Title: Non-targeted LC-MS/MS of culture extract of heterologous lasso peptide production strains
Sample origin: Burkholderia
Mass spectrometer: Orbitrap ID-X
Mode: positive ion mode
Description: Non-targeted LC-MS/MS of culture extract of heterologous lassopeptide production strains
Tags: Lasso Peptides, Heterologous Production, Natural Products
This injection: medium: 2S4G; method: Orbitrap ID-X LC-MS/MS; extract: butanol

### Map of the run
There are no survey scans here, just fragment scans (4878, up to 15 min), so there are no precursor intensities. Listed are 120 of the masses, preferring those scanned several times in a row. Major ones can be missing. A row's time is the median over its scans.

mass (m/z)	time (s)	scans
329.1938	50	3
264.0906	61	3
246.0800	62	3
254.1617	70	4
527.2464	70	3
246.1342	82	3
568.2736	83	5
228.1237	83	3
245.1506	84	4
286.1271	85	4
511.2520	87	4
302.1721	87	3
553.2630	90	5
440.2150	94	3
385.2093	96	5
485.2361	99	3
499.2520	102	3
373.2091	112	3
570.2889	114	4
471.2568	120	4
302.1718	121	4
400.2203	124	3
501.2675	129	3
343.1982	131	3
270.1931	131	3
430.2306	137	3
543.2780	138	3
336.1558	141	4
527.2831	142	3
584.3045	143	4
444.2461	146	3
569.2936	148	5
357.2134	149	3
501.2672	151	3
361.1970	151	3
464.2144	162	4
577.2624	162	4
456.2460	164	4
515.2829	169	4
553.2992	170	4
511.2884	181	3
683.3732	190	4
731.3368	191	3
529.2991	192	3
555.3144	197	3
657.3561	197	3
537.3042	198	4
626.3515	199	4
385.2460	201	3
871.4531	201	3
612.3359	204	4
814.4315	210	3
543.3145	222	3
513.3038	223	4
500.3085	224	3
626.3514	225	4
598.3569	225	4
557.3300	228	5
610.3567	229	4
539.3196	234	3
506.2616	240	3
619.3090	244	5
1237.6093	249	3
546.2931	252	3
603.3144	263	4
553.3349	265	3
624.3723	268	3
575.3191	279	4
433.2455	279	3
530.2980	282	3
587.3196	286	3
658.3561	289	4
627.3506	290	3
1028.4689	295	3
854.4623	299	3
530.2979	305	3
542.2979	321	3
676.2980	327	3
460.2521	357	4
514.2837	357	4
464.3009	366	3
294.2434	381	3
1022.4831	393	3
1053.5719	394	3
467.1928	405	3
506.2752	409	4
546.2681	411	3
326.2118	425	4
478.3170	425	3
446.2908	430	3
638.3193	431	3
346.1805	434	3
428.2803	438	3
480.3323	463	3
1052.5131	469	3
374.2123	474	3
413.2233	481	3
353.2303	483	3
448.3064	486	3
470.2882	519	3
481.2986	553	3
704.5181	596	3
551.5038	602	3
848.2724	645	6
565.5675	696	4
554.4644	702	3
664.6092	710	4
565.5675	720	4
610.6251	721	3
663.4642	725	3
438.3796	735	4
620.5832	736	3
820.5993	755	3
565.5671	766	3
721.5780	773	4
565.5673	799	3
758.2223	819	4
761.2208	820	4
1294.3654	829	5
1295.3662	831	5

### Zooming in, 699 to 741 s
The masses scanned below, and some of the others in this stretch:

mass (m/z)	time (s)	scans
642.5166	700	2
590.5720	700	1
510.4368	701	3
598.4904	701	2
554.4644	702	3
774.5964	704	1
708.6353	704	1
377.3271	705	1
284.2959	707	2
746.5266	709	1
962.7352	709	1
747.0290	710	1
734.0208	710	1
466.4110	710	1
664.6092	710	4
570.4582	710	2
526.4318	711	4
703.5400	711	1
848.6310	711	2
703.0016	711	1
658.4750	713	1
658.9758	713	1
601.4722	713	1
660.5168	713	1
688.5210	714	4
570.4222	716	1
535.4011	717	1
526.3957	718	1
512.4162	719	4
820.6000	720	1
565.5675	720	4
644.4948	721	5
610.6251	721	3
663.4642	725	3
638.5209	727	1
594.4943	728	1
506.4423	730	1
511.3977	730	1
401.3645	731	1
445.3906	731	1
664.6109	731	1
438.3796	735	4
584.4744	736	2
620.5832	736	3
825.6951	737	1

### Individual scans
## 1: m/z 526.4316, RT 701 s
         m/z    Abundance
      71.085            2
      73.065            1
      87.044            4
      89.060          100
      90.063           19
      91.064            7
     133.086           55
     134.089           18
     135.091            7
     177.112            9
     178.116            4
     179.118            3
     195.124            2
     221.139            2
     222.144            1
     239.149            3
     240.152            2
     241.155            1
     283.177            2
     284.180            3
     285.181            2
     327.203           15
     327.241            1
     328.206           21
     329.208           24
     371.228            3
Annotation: Ion C27H60NO8+, likely [M+NH4]+ of C27H56O8; structure open. Likely class: Organooxygen compounds.
Peaks:
  m/z 327.203 C14H31O8+
Structure candidates for C27H56O8 [M+NH4]+, most likely first:
  CCCCCCCCCCCCCOCCOCCOCCOCCOCCOCCOCCO, p=0.18
  CCCCCCCCCCCC(C)OCCOCCOCCOCCOCCOCCOCCO (in silico), p=0.06
  not listed, p=0.76

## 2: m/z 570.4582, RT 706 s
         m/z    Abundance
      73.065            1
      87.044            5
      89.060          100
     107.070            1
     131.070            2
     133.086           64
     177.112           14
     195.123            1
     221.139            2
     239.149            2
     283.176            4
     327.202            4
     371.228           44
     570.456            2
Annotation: Ion C29H64NO9+, likely [M+NH4]+ of C29H60O9; structure open. Likely class: Organooxygen compounds.
Peaks:
  m/z 87.044 C4H7O2+
  m/z 89.060 C4H9O2+
  m/z 133.086 C6H13O3+
  m/z 177.112 C8H17O4+
  m/z 283.176 C12H27O7+
  m/z 327.202 C14H31O8+
  m/z 371.228 C16H35O9+
  m/z 570.456 C29H64NO9+ (precursor)
Structure candidates for C29H60O9 [M+NH4]+, most likely first:
  CCCCCCCCCCCC(C)OCCOCCOCCOCCOCCOCCOCCOCCO, p=0.26
  CCCCCCCCCCCCCOCCOCCOCCOCCOCCOCCOCCOCCO, p=0.14
  CCCCCCCCCCC(CC)OCCOCCOCCOCCOCCOCCOCCOCCO (in silico), p=0.04
  CCCCCCC(CCCCCC)OCCOCCOCCOCCOCCOCCOCCOCCO (in silico), p=0.03
  not listed, p=0.53

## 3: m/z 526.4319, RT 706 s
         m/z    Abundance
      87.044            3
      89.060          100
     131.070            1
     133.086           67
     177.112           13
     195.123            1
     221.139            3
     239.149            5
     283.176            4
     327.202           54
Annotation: Ion C27H60NO8+, likely [M+NH4]+ of C27H56O8; structure open. Likely class: Organooxygen compounds.
Peaks:
  m/z 239.149 C10H23O6+
  m/z 283.176 C12H27O7+
  m/z 327.202 C14H31O8+
Structure candidates for C27H56O8 [M+NH4]+, most likely first:
  CCCCCCCCCCCCCOCCOCCOCCOCCOCCOCCOCCO, p=0.19
  CCCCCCCCCCCC(C)OCCOCCOCCOCCOCCOCCOCCO (in silico), p=0.10
  not listed, p=0.71

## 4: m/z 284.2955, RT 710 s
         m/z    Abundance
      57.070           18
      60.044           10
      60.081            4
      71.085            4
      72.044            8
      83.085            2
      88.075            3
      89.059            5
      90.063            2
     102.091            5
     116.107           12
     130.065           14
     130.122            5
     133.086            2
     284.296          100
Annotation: Ion C18H38NO+, likely [M+H]+ of C18H37NO; structure open.
Peaks:
  m/z 57.070 C4H9+
  m/z 60.044 C2H6NO+
  m/z 60.081 C3H10N+
  m/z 71.085 C5H11+
  m/z 72.044 C3H6NO+
  m/z 83.085 C6H11+
  m/z 88.075 C4H10NO+
  m/z 102.091 C5H12NO+
  m/z 116.107 C6H14NO+
  m/z 130.122 C7H16NO+
  m/z 284.296 C18H38NO+ (precursor)
Structure candidates for C18H37NO [M+H]+, most likely first:
  N,N-dimethylhexadecanamide, CCCCCCCCCCCCCCCC(=O)N(C)C, p=0.49
  not listed, p=0.51

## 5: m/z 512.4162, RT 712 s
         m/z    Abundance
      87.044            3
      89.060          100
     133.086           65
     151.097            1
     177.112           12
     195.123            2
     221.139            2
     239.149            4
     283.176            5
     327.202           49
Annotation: Ion C26H58NO8+, likely [M+NH4]+ of C26H54O8; structure open.
Peaks:
  m/z 89.060 C4H9O2+
  m/z 133.086 C6H13O3+
  m/z 177.112 C8H17O4+
  m/z 283.176 C12H27O7+
  m/z 327.202 C14H31O8+

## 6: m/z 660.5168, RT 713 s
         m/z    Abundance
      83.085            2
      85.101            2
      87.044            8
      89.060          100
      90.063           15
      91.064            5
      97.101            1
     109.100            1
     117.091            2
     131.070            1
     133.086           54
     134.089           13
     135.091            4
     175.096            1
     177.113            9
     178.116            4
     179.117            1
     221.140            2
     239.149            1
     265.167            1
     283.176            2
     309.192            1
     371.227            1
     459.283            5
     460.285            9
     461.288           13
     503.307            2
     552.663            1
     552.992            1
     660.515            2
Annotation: Tentative composition C33H72NO11+. The selected precursor is its M+2 isotope peak.

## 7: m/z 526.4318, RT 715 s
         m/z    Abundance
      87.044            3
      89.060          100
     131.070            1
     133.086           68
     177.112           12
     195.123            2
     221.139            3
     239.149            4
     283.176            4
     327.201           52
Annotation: Ion C27H60NO8+, likely [M+NH4]+ of C27H56O8; structure open. Likely class: Organooxygen compounds.
Peaks:
  m/z 239.149 C10H23O6+
  m/z 283.176 C12H27O7+
  m/z 327.201 C14H31O8+
Structure candidates for C27H56O8 [M+NH4]+, most likely first:
  CCCCCCCCCCCCCOCCOCCOCCOCCOCCOCCOCCO, p=0.19
  CCCCCCCCCCCC(C)OCCOCCOCCOCCOCCOCCOCCO (in silico), p=0.10
  not listed, p=0.71

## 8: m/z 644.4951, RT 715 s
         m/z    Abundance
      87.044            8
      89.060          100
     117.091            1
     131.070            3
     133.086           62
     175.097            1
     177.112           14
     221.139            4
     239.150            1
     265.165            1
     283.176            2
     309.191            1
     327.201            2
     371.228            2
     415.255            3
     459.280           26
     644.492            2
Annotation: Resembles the [M+NH4]+ spectrum of Polidocanol (CCCCCCCCCCCCOCCOCCOCCOCCOCCOCCOCCOCCOCCO, m/z 600.4681); the precursor differs by +C2H4O. So [M+NH4]+ of C32H66O11. The link is tentative.
Peaks:
  m/z 87.044 C4H7O2+
  m/z 89.060 C4H9O2+
  m/z 117.091 C6H13O2+
  m/z 131.070 C6H11O3+
  m/z 133.086 C6H13O3+
  m/z 175.097 C8H15O4+
  m/z 177.112 C8H17O4+
  m/z 221.139 C10H21O5+
  m/z 239.150 C10H23O6+
  m/z 265.165 C12H25O6+
  m/z 283.176 C12H27O7+
  m/z 309.191 C14H29O7+
  m/z 327.201 C14H31O8+
  m/z 371.228 C16H35O9+
  m/z 415.255 C18H39O10+
  m/z 459.280 C20H43O11+
  m/z 644.492 C32H70NO11+ (precursor)

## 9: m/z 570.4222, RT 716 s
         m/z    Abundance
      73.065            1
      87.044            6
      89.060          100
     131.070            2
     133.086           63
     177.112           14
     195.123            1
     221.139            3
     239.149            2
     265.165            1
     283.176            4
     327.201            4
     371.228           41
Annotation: Ion C28H60NO10+, likely [M+NH4]+ of C28H56O10; structure open.
Peaks:
  m/z 87.044 C4H7O2+
  m/z 89.060 C4H9O2+
  m/z 133.086 C6H13O3+
  m/z 177.112 C8H17O4+
  m/z 283.176 C12H27O7+
  m/z 371.228 C16H35O9+

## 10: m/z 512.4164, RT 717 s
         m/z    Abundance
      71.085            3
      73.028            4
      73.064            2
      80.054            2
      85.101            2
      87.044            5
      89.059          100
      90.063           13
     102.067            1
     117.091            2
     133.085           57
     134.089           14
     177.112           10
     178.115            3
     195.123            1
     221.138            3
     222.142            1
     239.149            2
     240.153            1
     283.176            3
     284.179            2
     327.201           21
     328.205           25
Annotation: Ion C26H58NO8+, likely [M+NH4]+ of C26H54O8; structure open. Likely class: Organooxygen compounds.
Peaks:
  m/z 87.044 C4H7O2+
  m/z 89.059 C4H9O2+
  m/z 133.085 C6H13O3+
  m/z 177.112 C8H17O4+
  m/z 327.201 C14H31O8+

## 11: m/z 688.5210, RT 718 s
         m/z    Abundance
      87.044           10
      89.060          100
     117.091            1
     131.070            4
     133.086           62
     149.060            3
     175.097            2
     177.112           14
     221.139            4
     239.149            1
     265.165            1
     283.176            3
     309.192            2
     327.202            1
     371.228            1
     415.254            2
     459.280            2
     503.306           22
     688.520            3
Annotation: Level 3: related to the [M+NH4]+ ion of Polidocanol, CCCCCCCCCCCCOCCOCCOCCOCCOCCOCCOCCOCCOCCO, with +C4H8O2 (+88.0524 Da). Likely C34H70O12, observed as [M+NH4]+. The link is tentative.
Peaks:
  m/z 87.044 C4H7O2+
  m/z 89.060 C4H9O2+
  m/z 117.091 C6H13O2+
  m/z 131.070 C6H11O3+
  m/z 133.086 C6H13O3+
  m/z 175.097 C8H15O4+
  m/z 177.112 C8H17O4+
  m/z 221.139 C10H21O5+
  m/z 239.149 C10H23O6+
  m/z 265.165 C12H25O6+
  m/z 283.176 C12H27O7+
  m/z 309.192 C14H29O7+
  m/z 327.202 C14H31O8+
  m/z 371.228 C16H35O9+
  m/z 415.254 C18H39O10+
  m/z 459.280 C20H43O11+
  m/z 503.306 C22H47O12+
  m/z 688.520 C34H74NO12+ (precursor)

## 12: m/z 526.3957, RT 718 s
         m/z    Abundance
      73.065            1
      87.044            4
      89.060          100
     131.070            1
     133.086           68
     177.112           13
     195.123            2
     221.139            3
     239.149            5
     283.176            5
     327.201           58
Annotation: Ion C26H56NO9+, likely [M+NH4]+ of C26H52O9; structure open.
Peaks:
  m/z 89.060 C4H9O2+
  m/z 133.086 C6H13O3+
  m/z 177.112 C8H17O4+
  m/z 239.149 C10H23O6+
  m/z 283.176 C12H27O7+
  m/z 327.201 C14H31O8+

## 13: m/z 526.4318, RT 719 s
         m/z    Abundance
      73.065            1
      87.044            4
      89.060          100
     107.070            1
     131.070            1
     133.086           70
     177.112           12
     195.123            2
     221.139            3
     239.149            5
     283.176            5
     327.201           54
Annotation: Ion C27H60NO8+, likely [M+NH4]+ of C27H56O8; structure open. Likely class: Organooxygen compounds.
Peaks:
  m/z 239.149 C10H23O6+
  m/z 283.176 C12H27O7+
  m/z 327.201 C14H31O8+
Structure candidates for C27H56O8 [M+NH4]+, most likely first:
  CCCCCCCCCCCCCOCCOCCOCCOCCOCCOCCOCCO, p=0.19
  CCCCCCCCCCCC(C)OCCOCCOCCOCCOCCOCCOCCO (in silico), p=0.10
  not listed, p=0.71

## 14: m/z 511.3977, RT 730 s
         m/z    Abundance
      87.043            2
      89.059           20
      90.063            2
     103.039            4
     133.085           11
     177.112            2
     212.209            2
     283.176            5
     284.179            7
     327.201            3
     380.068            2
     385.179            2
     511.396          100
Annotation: Ion C28H56NaO6+, likely [M+Na]+ of C28H56O6; structure open. This ion alone may not settle the call.
Peaks:
  m/z 87.043 C4H7O2+
  m/z 103.039 C4H7O3+
  m/z 511.396 C28H56NaO6+ (precursor)

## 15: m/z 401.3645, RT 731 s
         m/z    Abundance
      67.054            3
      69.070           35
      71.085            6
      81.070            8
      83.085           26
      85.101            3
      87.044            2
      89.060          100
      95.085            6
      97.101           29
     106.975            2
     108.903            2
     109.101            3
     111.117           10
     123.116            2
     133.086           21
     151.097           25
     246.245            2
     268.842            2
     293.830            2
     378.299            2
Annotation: Ion C24H49O4+, likely [M+H]+ of C24H48O4; structure open. Likely class: Organooxygen compounds.
Peaks:
  m/z 69.070 C5H9+
  m/z 71.085 C5H11+
  m/z 81.070 C6H9+
  m/z 83.085 C6H11+
  m/z 95.085 C7H11+
  m/z 97.101 C7H13+
  m/z 111.117 C8H15+
  m/z 151.097 C6H15O4+
Structure candidates for C24H48O4 [M+H]+, most likely first:
  2-[2-[2-[(Z)-octadec-9-enoxy]ethoxy]ethoxy]ethanol, CCCCCCCCC=CCCCCCCCCOCCOCCOCCO, p=0.47
  not listed, p=0.53

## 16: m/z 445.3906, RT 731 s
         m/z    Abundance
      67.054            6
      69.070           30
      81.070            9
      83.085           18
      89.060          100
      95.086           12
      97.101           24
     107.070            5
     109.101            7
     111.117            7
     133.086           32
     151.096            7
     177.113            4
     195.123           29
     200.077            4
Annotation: [M+H]+ of C26H52O5; a weak lead is 2-[2-[2-(2-octadec-9-enoxyethoxy)ethoxy]ethoxy]ethanol, CCCCCCCCC=CCCCCCCCCOCCOCCOCCOCCO or something close to it. Likely class: Organooxygen compounds.
Peaks:
  m/z 67.054 C5H7+
  m/z 69.070 C5H9+
  m/z 81.070 C6H9+
  m/z 83.085 C6H11+
  m/z 95.086 C7H11+
  m/z 97.101 C7H13+
  m/z 107.070 C4H11O3+
  m/z 109.101 C8H13+
  m/z 111.117 C8H15+
  m/z 151.096 C6H15O4+
  m/z 195.123 C8H19O5+

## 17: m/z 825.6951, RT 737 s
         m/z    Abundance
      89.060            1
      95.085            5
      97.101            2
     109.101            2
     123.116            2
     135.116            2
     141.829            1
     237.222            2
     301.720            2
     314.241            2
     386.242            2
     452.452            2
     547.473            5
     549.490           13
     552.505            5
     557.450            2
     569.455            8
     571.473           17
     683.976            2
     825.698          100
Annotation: Ion C51H94NaO6+, likely [M+Na]+ of C51H94O6; structure open. Likely class: Glycerolipids.
Peaks:
  m/z 95.085 C7H11+
  m/z 97.101 C7H13+
  m/z 109.101 C8H13+
  m/z 123.116 C9H15+
  m/z 135.116 C10H15+
  m/z 386.242 C22H35NaO4+•
  m/z 547.473 C35H63O4+
  m/z 549.490 C35H65O4+
  m/z 569.455 C35H62NaO4+
  m/z 571.473 C37H63O4+
  m/z 825.698 C51H94NaO6+ (precursor)

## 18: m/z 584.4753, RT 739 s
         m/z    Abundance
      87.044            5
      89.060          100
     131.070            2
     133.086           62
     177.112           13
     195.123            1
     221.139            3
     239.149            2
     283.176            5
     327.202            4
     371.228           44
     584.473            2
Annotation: Ion C30H66NO9+, likely [M+NH4]+ of C30H62O9; structure open. Likely class: Organooxygen compounds.
Peaks:
  m/z 87.044 C4H7O2+
  m/z 89.060 C4H9O2+
  m/z 133.086 C6H13O3+
  m/z 177.112 C8H17O4+
  m/z 283.176 C12H27O7+
  m/z 327.202 C14H31O8+
  m/z 371.228 C16H35O9+
  m/z 584.473 C30H66NO9+ (precursor)
Structure candidates for C30H62O9 [M+NH4]+, most likely first:
  CCCCCCCCCCCCCCOCCOCCOCCOCCOCCOCCOCCOCCO, p=0.56
  not listed, p=0.44

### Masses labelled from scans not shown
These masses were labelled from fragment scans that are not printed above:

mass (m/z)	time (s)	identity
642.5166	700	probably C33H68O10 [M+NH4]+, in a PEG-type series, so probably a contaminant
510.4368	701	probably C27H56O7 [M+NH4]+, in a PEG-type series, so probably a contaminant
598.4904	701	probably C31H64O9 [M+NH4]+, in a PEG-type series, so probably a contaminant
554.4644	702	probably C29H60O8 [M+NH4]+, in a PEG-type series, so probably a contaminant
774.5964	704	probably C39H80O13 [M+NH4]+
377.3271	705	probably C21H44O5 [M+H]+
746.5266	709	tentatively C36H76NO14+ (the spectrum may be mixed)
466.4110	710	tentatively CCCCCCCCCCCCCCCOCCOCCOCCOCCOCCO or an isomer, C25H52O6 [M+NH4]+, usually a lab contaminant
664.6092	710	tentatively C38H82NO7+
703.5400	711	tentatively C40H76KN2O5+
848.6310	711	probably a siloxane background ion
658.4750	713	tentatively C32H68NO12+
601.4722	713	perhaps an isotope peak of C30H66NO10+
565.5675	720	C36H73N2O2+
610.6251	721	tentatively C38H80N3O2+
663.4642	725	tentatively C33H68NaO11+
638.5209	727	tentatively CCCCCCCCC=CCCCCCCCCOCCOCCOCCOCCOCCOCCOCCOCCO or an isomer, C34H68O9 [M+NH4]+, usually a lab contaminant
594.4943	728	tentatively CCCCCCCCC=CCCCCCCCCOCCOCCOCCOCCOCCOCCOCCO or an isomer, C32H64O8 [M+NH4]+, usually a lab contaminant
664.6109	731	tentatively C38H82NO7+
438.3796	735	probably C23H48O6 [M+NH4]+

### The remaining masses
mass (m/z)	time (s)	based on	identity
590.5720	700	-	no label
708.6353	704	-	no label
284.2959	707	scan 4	probably C18H37NO [M+H]+
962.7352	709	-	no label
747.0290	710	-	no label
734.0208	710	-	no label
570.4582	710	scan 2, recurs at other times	probably C29H60O9 [M+NH4]+ (perhaps background, or a peak's tail)
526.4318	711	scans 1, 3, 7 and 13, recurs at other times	probably C27H56O8 [M+NH4]+ (perhaps background, or a peak's tail)
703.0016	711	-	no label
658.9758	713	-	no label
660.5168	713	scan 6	perhaps an isotope peak of C33H72NO11+
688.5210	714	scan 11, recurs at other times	probably C34H70O12 [M+NH4]+ (perhaps background, or a peak's tail)
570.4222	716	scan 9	probably C28H56O10 [M+NH4]+
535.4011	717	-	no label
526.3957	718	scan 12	probably C26H52O9 [M+NH4]+
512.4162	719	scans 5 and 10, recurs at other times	probably C26H54O8 [M+NH4]+ (perhaps background, or a peak's tail)
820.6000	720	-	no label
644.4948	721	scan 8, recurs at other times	probably C32H66O11 [M+NH4]+ (perhaps background, or a peak's tail)
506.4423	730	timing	probably [M+NH4]+ of the molecule that gives 511.3977 (C28H56O6)
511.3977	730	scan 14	probably C28H56O6 [M+Na]+
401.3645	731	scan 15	probably C24H48O4 [M+H]+
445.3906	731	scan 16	tentatively 2-[2-[2-(2-octadec-9-enoxyethoxy)ethoxy]ethoxy]ethanol or an isomer, C26H52O5 [M+H]+, usually a lab contaminant
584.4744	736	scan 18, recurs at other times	probably C30H62O9 [M+NH4]+ (perhaps background, or a peak's tail)
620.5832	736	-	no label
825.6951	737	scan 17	probably C51H94O6 [M+Na]+

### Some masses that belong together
- At 730 s, 2 masses probably come from one molecule, C28H56O6: 511.3977 [M+Na]+ and 506.4423 [M+NH4]+.